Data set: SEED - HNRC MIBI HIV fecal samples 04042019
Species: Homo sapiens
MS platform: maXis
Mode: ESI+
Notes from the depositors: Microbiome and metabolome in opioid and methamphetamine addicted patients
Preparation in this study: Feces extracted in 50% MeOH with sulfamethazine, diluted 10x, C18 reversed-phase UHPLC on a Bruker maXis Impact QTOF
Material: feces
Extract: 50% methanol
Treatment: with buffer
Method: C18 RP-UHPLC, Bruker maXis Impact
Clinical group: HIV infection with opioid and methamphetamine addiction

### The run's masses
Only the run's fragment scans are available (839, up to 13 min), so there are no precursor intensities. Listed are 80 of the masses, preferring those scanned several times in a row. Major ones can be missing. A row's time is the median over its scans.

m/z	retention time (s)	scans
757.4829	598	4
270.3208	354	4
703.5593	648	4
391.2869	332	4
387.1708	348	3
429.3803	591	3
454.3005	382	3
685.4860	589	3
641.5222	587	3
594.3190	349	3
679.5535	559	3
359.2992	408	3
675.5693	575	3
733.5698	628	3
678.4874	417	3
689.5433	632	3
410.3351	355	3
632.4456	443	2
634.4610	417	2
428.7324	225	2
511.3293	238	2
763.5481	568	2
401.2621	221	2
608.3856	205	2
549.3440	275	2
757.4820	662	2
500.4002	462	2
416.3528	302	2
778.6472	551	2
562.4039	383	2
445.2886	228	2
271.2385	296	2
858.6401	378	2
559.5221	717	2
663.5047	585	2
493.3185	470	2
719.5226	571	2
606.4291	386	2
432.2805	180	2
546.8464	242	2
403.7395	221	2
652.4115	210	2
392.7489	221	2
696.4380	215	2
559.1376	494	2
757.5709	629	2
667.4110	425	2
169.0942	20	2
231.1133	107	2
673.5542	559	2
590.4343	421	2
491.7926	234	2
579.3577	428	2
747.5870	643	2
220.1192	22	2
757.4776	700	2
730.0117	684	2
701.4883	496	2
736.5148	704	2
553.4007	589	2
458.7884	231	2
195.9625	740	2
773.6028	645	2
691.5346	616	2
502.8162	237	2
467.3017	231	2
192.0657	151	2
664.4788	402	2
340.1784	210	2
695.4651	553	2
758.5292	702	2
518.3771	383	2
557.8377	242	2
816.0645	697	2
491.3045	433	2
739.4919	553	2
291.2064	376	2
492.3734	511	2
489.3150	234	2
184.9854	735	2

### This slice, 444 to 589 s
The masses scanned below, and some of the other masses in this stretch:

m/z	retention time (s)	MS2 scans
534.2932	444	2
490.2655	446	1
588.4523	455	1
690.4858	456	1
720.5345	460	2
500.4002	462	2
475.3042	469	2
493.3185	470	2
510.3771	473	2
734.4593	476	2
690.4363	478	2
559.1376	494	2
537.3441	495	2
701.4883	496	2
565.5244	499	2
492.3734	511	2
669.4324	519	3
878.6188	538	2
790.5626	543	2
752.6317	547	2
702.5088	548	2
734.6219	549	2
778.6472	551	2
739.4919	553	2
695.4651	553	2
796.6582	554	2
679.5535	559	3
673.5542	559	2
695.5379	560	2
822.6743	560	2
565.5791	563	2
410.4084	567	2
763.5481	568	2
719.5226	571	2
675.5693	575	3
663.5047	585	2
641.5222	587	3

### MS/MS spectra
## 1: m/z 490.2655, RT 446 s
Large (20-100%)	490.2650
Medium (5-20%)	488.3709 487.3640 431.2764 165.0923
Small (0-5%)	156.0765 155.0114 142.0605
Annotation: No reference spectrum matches. No formula scored well. Fragments with one fitting formula: 156.0765 C6H10N3O2+, 142.0605 C5H8N3O2+.

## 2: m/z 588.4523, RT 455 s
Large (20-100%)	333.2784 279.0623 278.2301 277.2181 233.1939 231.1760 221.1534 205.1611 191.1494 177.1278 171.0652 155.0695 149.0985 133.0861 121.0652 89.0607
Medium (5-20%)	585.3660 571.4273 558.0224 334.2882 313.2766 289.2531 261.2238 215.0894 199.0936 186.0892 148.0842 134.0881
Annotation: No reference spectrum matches. No formula scored well. Fragments with one fitting formula: 171.0652 C8H11O4+, 155.0695 C8H11O3+, 133.0861 C6H13O3+.

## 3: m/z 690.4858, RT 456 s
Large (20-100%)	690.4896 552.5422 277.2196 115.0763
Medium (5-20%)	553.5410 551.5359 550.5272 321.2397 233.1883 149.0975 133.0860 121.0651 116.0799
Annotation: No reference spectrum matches. No formula scored well. Fragments with one fitting formula: 133.0860 C6H13O3+, 121.0651 C8H9O+.

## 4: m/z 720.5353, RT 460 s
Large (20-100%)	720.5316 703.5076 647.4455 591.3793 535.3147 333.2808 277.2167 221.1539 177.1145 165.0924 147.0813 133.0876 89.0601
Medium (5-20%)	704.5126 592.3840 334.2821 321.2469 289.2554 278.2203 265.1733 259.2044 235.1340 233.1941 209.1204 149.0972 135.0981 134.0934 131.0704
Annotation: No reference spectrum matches. No formula scored well. Neutral losses: NH3 to 703.5076. Fragments with one fitting formula: 131.0704 C6H11O3+.

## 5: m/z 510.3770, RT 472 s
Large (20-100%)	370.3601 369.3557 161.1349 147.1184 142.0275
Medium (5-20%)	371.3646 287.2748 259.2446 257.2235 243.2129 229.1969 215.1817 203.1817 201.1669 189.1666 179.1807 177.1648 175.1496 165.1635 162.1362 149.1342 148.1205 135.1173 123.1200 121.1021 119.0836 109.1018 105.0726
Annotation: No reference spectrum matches. No formula scored well. Neutral losses: C2H8NO4P to 369.3557. Fragments with one fitting formula: 165.1635 C12H21+.

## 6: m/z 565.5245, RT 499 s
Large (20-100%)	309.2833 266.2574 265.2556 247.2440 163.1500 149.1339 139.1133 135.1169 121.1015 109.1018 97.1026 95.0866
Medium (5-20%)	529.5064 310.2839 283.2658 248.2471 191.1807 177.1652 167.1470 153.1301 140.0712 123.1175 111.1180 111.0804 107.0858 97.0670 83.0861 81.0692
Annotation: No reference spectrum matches. No formula scored well. Fragments with one fitting formula: 135.1169 C10H15+, 121.1015 C9H13+, 111.0804 C7H11O+, 107.0858 C8H11+.

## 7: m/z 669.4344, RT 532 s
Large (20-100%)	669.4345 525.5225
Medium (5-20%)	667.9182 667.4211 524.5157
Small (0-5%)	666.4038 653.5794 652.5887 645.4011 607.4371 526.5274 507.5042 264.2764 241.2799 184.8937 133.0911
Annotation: Best ion formula, uncertain: C38H62NaO8+.

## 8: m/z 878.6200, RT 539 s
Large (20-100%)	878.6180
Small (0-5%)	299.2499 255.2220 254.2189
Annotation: The ion is C46H88NO14+. This scan alone may not settle the call.

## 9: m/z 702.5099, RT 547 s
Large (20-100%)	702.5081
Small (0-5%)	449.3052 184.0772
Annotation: The ion is C38H73NO8P+. This scan alone may not settle the call.

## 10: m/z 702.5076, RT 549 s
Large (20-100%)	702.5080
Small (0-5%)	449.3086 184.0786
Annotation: The ion is C38H73NO8P+. This scan alone may not settle the call.

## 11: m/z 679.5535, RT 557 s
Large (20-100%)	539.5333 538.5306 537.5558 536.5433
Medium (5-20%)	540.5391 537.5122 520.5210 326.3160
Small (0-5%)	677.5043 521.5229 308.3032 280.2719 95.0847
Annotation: Likely inorganic or metal-containing ion. (p = 0.80)

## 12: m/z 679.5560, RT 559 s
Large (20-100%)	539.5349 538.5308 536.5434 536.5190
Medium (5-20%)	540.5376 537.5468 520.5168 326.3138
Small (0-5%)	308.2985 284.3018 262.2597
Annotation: Likely inorganic or metal-containing ion. (p = 0.80)

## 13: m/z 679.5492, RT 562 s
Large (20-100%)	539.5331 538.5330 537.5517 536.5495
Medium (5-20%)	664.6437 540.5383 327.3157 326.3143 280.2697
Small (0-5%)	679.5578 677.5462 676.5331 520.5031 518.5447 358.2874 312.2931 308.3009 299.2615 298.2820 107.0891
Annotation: Likely inorganic or metal-containing ion. This scan alone may not settle the call. (p = 0.72)

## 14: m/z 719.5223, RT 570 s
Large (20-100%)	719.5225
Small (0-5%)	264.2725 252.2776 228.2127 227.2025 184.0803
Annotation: Best ion formula, uncertain: C44H72NaO6+. This ion alone may not settle the call.

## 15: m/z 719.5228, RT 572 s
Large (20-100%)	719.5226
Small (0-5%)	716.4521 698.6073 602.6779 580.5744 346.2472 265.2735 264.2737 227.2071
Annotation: The ion is C44H72NaO6+. This ion alone may not settle the call.

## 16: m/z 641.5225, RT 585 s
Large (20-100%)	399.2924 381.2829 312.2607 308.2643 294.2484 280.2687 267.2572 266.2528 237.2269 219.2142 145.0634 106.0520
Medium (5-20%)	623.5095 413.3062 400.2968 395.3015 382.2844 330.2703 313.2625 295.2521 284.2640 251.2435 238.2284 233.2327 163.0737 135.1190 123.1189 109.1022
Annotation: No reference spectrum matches. No formula scored well. Neutral losses: H2O to 623.5095.

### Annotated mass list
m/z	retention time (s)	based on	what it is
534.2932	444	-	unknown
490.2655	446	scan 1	unknown
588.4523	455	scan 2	unknown
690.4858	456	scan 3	unknown
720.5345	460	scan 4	unknown
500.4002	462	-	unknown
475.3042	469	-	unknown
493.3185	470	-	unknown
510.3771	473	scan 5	unknown
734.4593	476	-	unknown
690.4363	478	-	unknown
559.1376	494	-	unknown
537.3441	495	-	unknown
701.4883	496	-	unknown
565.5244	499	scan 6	unknown
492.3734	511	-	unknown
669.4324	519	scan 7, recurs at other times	tentatively C38H62NaO8+ (perhaps background, or a peak's tail)
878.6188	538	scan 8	probably C46H88NO14+
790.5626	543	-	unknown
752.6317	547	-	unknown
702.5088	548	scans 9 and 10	probably C38H73NO8P+
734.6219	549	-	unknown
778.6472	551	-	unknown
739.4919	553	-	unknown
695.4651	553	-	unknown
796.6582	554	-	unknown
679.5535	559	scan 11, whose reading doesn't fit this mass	unknown
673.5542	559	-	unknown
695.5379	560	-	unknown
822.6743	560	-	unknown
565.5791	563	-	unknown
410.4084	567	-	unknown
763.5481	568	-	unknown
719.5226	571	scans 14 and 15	tentatively C44H72NaO6+
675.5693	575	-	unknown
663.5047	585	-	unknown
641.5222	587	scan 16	unknown